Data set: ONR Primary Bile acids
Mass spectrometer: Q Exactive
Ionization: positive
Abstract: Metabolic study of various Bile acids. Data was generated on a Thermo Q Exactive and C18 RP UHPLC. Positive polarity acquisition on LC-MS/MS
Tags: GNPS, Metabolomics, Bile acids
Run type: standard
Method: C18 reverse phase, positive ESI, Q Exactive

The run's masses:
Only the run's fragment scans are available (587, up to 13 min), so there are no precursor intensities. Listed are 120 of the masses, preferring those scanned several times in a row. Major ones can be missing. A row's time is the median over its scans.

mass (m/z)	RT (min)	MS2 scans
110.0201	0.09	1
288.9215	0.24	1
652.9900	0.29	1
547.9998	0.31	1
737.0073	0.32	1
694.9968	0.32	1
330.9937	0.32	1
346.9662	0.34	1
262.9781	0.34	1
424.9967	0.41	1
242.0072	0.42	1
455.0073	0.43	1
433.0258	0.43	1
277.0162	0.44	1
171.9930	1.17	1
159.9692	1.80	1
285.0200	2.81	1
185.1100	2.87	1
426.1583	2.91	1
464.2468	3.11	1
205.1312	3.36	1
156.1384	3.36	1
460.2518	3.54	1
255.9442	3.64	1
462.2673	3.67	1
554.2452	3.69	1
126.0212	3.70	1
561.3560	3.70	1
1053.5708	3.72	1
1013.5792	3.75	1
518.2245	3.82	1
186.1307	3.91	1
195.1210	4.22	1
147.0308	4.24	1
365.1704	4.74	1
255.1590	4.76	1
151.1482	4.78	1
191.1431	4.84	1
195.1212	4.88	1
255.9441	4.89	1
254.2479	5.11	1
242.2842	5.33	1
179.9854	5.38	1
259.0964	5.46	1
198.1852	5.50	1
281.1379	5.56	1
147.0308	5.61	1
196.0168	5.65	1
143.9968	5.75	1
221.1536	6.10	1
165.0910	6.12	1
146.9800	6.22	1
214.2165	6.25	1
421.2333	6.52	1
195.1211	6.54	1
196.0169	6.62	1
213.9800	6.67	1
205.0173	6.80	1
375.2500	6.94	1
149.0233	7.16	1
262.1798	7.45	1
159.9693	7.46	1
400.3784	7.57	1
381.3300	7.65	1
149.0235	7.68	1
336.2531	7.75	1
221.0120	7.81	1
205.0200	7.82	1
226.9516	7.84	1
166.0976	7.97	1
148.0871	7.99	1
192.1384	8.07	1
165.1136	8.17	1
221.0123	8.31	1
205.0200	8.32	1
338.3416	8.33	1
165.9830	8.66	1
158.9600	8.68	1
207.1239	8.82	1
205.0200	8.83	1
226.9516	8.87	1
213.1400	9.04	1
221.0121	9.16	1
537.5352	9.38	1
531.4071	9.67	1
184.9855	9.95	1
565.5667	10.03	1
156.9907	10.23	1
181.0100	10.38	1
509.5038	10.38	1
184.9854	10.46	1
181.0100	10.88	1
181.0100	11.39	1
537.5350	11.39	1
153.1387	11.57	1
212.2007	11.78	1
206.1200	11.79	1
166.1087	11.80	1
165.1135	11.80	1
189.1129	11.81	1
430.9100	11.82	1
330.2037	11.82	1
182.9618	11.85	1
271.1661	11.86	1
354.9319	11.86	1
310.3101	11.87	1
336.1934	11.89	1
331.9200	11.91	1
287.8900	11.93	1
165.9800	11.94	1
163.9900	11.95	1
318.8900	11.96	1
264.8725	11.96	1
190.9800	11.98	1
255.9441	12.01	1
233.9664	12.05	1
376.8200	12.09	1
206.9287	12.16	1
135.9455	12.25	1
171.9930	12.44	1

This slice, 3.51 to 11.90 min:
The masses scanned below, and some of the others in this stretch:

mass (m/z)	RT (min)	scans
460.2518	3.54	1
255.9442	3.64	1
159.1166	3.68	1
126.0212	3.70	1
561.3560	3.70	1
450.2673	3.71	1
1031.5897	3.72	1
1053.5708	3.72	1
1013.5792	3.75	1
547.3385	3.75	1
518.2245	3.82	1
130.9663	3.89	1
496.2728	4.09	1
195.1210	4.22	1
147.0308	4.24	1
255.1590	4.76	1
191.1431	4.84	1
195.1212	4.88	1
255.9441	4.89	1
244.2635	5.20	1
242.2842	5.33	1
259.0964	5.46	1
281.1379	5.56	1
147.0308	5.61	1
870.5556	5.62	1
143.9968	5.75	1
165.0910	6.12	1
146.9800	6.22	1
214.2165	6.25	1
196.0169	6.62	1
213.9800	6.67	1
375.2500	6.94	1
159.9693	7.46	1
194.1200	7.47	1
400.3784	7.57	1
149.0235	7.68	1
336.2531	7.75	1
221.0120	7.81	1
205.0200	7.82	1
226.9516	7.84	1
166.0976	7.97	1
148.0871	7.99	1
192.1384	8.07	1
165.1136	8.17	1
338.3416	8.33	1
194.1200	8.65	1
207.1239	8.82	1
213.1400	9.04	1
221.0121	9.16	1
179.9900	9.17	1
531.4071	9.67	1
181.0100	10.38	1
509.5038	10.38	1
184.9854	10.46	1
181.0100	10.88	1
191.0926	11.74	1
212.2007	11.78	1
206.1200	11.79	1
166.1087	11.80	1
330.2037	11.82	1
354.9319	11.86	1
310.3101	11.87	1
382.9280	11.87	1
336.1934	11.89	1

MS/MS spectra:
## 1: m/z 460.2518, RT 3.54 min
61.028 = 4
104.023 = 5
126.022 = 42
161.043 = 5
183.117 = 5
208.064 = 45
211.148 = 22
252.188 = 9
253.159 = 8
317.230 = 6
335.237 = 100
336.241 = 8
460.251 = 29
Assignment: Best ion formula, uncertain: C26H38NO4S+. Confidence 0.52.
Ranked candidates for C26H41NO6S [M+H-2H2O]+: CC(CCC(=O)NCCS(=O)(=O)O)C1CCC2C3C(=O)CC4CC(O)CCC4(C)C3C=CC12C (in silico): 0.12 | something else: 0.88
Peaks: m/z 460.251 precursor | m/z 335.237 C24H31O+ | m/z 317.230 C21H33S+ | m/z 253.159 C18H21O+ | m/z 211.148 C16H19+ | m/z 208.064 C7H14NO4S+ | m/z 183.117 C14H15+ | m/z 161.043 C10H9S+ | m/z 126.022 C2H8NO3S+

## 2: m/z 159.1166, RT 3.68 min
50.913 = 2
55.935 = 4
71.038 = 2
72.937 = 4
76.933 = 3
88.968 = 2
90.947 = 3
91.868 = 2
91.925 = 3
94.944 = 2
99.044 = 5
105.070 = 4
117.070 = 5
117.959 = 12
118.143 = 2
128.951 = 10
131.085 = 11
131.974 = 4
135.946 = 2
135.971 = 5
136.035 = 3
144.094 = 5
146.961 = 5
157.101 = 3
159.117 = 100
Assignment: Best ion formula, uncertain: C12H15+.

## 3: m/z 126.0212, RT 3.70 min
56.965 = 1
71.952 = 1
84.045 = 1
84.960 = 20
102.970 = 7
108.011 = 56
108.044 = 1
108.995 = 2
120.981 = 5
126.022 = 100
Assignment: [M+H]+ of C2H7NO3S: Taurine, NCCS(=O)(=O)O, or an isomer much like it. Confidence 0.93. Class: Organic sulfonic acids and derivatives.
Ranked candidates for C2H7NO3S [M+H]+: Taurine, NCCS(=O)(=O)O: 0.48 | something else: 0.52
Peaks: m/z 126.022 precursor | m/z 108.011 C2H6NO2S+ (H2O lost)

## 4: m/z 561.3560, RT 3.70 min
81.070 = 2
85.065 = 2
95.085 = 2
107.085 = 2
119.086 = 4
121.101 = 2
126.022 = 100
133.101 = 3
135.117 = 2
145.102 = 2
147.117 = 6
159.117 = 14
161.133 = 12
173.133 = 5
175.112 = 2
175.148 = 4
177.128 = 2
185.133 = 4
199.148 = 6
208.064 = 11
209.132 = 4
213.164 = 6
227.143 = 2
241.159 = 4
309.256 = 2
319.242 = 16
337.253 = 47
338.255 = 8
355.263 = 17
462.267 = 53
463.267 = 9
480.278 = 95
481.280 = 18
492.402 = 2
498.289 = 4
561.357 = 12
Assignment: Best ion formula, uncertain: C28H53N2O7S+. Confidence 0.68.
Ranked candidates for C28H49NO7S [M+NH4]+: CCC1C(O)C2C3CCC(C(C)CCC(=O)NCCS(=O)(=O)O)C3(C)CC(O)C2C2(C)CCC(O)CC12: 0.10 | COC1(OC)CCC2(C)C(CC(O)C3C2CCC2(C)C(C(C)CCC(=O)NCCS(=O)(=O)O)CCC32)C1 (in silico): 0.06 | something else: 0.84
Peaks: m/z 561.357 precursor | m/z 480.278 C26H42NO5S+ | m/z 462.267 C26H40NO4S+ | m/z 337.253 C16H37N2O3S+ | m/z 319.242 C16H35N2O2S+ | m/z 213.164 C16H21+ | m/z 208.064 C7H14NO4S+ | m/z 199.148 C15H19+ | m/z 175.148 C13H19+ | m/z 173.133 C13H17+ | m/z 161.133 C12H17+ | m/z 159.117 C12H15+ | m/z 147.117 C11H15+ | m/z 126.022 C2H8NO3S+

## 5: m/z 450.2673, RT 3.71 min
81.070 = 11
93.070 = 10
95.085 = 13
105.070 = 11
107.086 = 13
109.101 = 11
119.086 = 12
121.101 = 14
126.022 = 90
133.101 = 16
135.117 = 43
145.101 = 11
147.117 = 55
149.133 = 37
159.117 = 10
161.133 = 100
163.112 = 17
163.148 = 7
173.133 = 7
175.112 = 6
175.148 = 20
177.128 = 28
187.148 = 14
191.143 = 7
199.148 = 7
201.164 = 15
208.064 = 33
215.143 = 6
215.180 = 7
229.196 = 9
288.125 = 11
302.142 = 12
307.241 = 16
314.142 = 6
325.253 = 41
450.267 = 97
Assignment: Composition C25H40NO4S+; not identified further. Confidence 0.99. Class: Steroids and steroid derivatives.
Peaks: m/z 450.267 precursor | m/z 325.253 C23H33O+ | m/z 314.142 C15H24NO4S+ | m/z 307.241 C23H31+ | m/z 302.142 C14H24NO4S+ | m/z 229.196 C17H25+ | m/z 215.180 C16H23+ | m/z 215.143 C15H19O+ | m/z 208.064 C7H14NO4S+ | m/z 201.164 C15H21+ | m/z 199.148 C15H19+ | m/z 191.143 C13H19O+ | m/z 187.148 C14H19+ | m/z 177.128 C12H17O+ | m/z 175.148 C13H19+ | m/z 175.112 C12H15O+ | m/z 173.133 C13H17+ | m/z 163.148 C12H19+ | m/z 163.112 C11H15O+ | m/z 161.133 C12H17+ | m/z 159.117 C12H15+ | m/z 149.133 C11H17+ | m/z 147.117 C11H15+ | m/z 145.101 C11H13+ | m/z 135.117 C10H15+ | m/z 133.101 C10H13+ | m/z 126.022 C2H8NO3S+ | m/z 121.101 C9H13+ | m/z 119.086 C9H11+ | m/z 109.101 C8H13+ | m/z 107.086 C8H11+ | m/z 105.070 C8H9+ | m/z 95.085 C7H11+ | m/z 93.070 C7H9+ | m/z 81.070 C6H9+

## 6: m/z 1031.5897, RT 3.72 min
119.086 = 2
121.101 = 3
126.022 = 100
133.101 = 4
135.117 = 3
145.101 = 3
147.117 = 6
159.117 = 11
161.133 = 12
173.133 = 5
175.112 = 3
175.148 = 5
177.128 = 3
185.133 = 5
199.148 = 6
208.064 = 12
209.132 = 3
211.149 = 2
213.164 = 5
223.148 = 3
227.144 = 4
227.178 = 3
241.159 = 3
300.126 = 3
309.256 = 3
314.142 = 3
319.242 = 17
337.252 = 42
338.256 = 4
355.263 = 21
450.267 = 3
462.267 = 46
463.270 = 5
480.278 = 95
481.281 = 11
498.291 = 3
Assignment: Composition C52H91N2O14S2+; not identified further. Confidence 1.00. Class: Steroids and steroid derivatives.
Peaks: m/z 480.278 C26H42NO5S+ | m/z 462.267 C26H40NO4S+ | m/z 355.263 C24H35O2+ | m/z 213.164 C16H21+ | m/z 208.064 C7H14NO4S+ | m/z 199.148 C15H19+ | m/z 185.133 C14H17+ | m/z 175.148 C13H19+ | m/z 173.133 C13H17+ | m/z 161.133 C12H17+ | m/z 159.117 C12H15+ | m/z 147.117 C11H15+ | m/z 126.022 C2H8NO3S+

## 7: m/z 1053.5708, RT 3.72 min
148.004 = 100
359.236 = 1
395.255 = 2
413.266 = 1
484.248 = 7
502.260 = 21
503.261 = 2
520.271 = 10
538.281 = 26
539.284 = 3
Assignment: Composition C52H90N2NaO14S2+; not identified further. Confidence 1.00. Class: Steroids and steroid derivatives.
Ranked candidates for C26H45NO7S [2M+Na]+: taurohyocholic acid, CC(CCC(=O)NCCS(=O)(=O)O)C1CCC2C3C(O)C(O)C4CC(O)CCC4(C)C3CCC12C: 0.13 | Taurocholic acid, CC(CCC(=O)NCCS(=O)(=O)O)C1CCC2C3C(O)CC4CC(O)CCC4(C)C3CC(O)C12C: 0.07 | something else: 0.80

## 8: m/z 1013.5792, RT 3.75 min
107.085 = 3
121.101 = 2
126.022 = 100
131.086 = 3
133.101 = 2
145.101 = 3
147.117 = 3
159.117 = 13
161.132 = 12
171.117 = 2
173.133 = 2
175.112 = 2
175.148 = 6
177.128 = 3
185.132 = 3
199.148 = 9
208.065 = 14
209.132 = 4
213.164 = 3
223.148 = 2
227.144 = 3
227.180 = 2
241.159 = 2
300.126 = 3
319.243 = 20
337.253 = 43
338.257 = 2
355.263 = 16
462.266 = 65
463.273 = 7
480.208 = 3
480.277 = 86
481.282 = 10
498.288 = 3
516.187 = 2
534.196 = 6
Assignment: Composition C52H89N2O13S2+; not identified further. Another ion of the same compound would help confirm this. Confidence 0.94.
Peaks: m/z 480.277 C26H42NO5S+ | m/z 462.266 C26H40NO4S+ | m/z 355.263 C24H35O2+ | m/z 208.065 C7H14NO4S+ | m/z 199.148 C15H19+ | m/z 175.148 C13H19+ | m/z 161.132 C12H17+ | m/z 159.117 C12H15+ | m/z 126.022 C2H8NO3S+

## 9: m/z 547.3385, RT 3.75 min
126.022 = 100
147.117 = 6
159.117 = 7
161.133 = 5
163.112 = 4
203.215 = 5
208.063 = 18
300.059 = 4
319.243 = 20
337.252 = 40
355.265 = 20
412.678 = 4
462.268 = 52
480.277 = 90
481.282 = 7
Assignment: Formula: undetermined. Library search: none.

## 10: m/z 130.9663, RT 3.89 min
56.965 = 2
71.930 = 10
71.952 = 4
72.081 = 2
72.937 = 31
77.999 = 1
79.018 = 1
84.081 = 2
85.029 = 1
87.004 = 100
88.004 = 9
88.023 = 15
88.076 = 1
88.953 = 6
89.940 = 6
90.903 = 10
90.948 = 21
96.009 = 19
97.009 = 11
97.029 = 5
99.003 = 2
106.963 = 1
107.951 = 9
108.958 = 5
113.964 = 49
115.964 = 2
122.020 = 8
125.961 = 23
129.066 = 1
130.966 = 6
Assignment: Likely iron adduct ion: FeC2H5NO2+. Confidence 0.97.

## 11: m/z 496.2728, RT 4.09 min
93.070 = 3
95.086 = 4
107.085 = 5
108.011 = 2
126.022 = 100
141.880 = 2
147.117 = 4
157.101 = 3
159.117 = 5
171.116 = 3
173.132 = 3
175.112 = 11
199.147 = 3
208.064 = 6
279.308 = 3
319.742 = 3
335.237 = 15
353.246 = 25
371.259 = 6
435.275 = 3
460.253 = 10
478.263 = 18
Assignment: Composition C26H42NO6S+; not identified further. Confidence 0.99. Class: Steroids and steroid derivatives.
Peaks: m/z 478.263 C26H40NO5S+ (H2O lost) | m/z 460.253 C26H38NO4S+ (2 H2O lost) | m/z 371.259 C24H35O3+ | m/z 335.237 C24H31O+ | m/z 208.064 C7H14NO4S+ | m/z 175.112 C12H15O+ | m/z 159.117 C12H15+ | m/z 126.022 C2H8NO3S+ | m/z 107.085 C8H11+

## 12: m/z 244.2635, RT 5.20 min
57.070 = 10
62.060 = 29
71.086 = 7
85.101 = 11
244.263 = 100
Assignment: Likely formula C15H33NO ([M+H]+, ion C15H34NO+). Confidence 0.99.
Ranked candidates for C15H33NO [M+H]+: 2-(tridecan-2-ylamino)ethanol, CCCCCCCCCCCC(C)NCCO: 0.16 | something else: 0.84
Peaks: m/z 244.263 precursor | m/z 85.101 C6H13+ | m/z 71.086 C5H11+ | m/z 62.060 C2H8NO+ | m/z 57.070 C4H9+

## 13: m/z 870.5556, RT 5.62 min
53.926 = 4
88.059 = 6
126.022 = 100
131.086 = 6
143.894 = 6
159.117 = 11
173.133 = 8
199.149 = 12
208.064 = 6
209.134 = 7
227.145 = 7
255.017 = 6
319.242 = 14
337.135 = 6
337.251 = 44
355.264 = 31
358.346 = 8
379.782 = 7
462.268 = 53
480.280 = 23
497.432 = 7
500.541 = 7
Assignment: Formula: undetermined. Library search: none.

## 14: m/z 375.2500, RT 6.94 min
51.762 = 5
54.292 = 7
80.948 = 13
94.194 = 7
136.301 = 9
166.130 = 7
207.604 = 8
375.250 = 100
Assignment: Best ion formula, uncertain: C21H36NaO4+. Another ion of the same compound would help confirm this.

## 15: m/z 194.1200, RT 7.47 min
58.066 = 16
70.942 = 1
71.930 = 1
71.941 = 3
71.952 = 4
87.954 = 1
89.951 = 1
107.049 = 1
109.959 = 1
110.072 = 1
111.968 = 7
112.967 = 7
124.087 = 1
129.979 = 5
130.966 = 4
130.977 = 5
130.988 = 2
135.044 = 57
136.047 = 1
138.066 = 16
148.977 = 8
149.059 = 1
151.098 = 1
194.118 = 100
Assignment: Formula: undetermined. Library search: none.

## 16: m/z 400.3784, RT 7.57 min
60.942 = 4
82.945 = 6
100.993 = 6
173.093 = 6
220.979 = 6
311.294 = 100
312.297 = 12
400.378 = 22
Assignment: [M]+ of C24H50NO3; a weak lead is 2-hydroxyethyl-dimethyl-(2-octadecanoyloxyethyl)azanium, CCCCCCCCCCCCCCCCCC(=O)OCC[N+](C)(C)CCO or something close to it. Confidence 0.51.
Ranked candidates for C24H50NO3 [M]+: 2-hydroxyethyl-dimethyl-(2-octadecanoyloxyethyl)azanium, CCCCCCCCCCCCCCCCCC(=O)OCC[N+](C)(C)CCO: 0.42 | something else: 0.58
Peaks: m/z 400.378 precursor | m/z 311.294 C20H39O2+ (C4H11NO lost)

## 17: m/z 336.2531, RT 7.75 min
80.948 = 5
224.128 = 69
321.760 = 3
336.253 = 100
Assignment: Composition C20H34NO3+; not identified further. Confidence 0.96.
Peaks: m/z 336.253 precursor | m/z 224.128 C12H18NO3+

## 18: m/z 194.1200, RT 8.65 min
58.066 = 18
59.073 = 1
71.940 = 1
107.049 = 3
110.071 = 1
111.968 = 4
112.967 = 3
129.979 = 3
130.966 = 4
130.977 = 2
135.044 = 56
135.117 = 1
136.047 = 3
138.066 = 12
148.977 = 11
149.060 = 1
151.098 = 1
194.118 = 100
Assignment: Likely formula C11H15NO2 ([M+H]+, ion C11H16NO2+). Confidence 0.86.
Ranked candidates for C11H15NO2 [M+H]+: Butyl 4-aminobenzoate, CCCCOC(=O)c1ccc(N)cc1: 0.17 | pentyl pyridine-4-carboxylate, CCCCCOC(=O)c1ccncc1: 0.04 | something else: 0.79
Peaks: m/z 194.118 precursor | m/z 135.044 C8H7O2+ (C3H9N lost) | m/z 107.049 C7H7O+ (C4H9NO lost) | m/z 58.066 C3H8N+

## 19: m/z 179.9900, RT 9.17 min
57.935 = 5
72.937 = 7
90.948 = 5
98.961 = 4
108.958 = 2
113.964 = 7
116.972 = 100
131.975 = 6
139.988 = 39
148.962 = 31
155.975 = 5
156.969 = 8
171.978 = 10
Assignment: Likely inorganic or metal-containing ion. Confidence 0.80.

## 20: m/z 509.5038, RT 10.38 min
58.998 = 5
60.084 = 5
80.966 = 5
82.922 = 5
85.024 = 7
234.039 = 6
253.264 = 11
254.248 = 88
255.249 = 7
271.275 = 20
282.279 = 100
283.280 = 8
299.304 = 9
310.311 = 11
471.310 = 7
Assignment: Likely formula C32H64N2O2 ([M+H]+, ion C32H65N2O2+). Confidence 0.92. Class: Fatty Acyls.
Ranked candidates for C32H64N2O2 [M+H]+: N-[2-(tetradecanoylamino)ethyl]hexadecanamide, CCCCCCCCCCCCCCCC(=O)NCCNC(=O)CCCCCCCCCCCCC: 0.50 | something else: 0.50
Peaks: m/z 310.311 C20H40NO+ | m/z 282.279 C18H36NO+ | m/z 271.275 C16H35N2O+ | m/z 254.248 C16H32NO+ | m/z 253.264 C16H33N2+

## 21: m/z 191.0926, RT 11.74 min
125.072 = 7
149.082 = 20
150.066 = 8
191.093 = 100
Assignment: Composition C9H11N4O+; not identified further. Confidence 0.97.
Peaks: m/z 191.093 precursor | m/z 150.066 C7H8N3O+ (C2H3N lost) | m/z 149.082 C7H9N4+ (C2H2O lost) | m/z 125.072 C6H9N2O+ (C3H2N2 lost)

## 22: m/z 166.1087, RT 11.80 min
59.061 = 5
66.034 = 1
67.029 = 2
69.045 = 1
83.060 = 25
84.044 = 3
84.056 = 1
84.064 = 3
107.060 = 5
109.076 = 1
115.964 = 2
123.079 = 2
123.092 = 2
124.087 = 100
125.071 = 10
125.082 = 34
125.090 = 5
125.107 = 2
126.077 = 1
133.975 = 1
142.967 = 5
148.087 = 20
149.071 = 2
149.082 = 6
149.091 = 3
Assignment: Composition C7H12N5+; not identified further. Confidence 1.00.
Peaks: m/z 149.082 C7H9N4+ (NH3 lost) | m/z 125.082 C5H9N4+ (C2H3N lost) | m/z 124.087 C6H10N3+ (CH2N2 lost) | m/z 107.060 C6H7N2+ (CH5N3 lost) | m/z 83.060 C4H7N2+ (C3H5N3 lost) | m/z 59.061 C2H7N2+

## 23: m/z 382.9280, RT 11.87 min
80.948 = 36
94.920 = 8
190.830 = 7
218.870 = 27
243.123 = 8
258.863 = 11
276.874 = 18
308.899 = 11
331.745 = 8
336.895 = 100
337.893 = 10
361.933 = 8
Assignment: Likely inorganic or metal-containing ion. Confidence 0.80.

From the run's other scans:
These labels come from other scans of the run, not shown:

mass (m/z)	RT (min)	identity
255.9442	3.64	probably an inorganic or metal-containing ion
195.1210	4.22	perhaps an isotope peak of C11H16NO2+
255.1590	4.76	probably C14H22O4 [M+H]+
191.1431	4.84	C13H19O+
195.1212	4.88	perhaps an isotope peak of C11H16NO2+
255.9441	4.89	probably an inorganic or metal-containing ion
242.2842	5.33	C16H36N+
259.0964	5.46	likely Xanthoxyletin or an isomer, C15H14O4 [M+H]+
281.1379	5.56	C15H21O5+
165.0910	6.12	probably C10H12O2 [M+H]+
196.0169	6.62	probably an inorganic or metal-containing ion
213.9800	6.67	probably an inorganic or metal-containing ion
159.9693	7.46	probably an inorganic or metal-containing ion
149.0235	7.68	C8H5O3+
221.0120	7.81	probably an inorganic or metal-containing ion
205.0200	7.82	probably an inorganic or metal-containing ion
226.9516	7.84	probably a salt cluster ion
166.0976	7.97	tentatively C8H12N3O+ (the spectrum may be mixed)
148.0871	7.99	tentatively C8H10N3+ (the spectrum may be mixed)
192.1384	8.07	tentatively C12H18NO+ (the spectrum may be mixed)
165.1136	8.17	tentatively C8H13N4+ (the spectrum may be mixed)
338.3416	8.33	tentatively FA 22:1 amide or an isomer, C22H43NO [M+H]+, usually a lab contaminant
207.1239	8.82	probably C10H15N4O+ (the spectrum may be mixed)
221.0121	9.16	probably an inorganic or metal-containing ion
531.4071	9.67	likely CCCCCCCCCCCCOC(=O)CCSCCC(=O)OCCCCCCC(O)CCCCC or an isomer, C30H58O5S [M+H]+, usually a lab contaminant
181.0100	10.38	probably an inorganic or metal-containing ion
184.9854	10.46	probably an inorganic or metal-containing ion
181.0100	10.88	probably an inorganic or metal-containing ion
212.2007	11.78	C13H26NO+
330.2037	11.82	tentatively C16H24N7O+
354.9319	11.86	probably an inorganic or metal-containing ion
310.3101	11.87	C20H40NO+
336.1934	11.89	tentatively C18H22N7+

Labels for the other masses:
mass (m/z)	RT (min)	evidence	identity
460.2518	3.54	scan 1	tentatively C26H38NO4S+
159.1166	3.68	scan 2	tentatively C12H15+
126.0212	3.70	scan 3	Taurine or an isomer, C2H7NO3S [M+H]+
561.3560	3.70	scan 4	tentatively C28H53N2O7S+
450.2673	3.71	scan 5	C25H40NO4S+
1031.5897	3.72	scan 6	C52H91N2O14S2+
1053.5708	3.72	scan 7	C52H90N2NaO14S2+
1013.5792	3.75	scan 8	probably C52H89N2O13S2+
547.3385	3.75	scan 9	unlabelled
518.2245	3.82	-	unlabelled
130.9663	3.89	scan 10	probably an iron adduct ion
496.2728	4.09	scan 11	C26H42NO6S+
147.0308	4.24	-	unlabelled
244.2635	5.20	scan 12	probably C15H33NO [M+H]+
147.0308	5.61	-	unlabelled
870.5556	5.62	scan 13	unlabelled
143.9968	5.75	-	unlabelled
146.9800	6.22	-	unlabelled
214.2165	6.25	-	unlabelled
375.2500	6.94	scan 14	tentatively C21H36NaO4+
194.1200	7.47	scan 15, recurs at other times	unlabelled (perhaps background, or a peak's tail)
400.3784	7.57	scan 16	tentatively 2-hydroxyethyl-dimethyl-(2-octadecanoyloxyethyl)azanium or an isomer, C24H50NO3 [M]+, usually a lab contaminant
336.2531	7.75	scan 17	C20H34NO3+
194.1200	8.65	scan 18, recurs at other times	probably C11H15NO2 [M+H]+ (perhaps background, or a peak's tail)
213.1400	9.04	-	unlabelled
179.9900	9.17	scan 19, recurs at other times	probably an inorganic or metal-containing ion (perhaps background, or a peak's tail)
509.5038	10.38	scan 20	probably C32H64N2O2 [M+H]+
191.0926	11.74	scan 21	C9H11N4O+
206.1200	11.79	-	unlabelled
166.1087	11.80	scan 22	C7H12N5+
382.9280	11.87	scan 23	probably an inorganic or metal-containing ion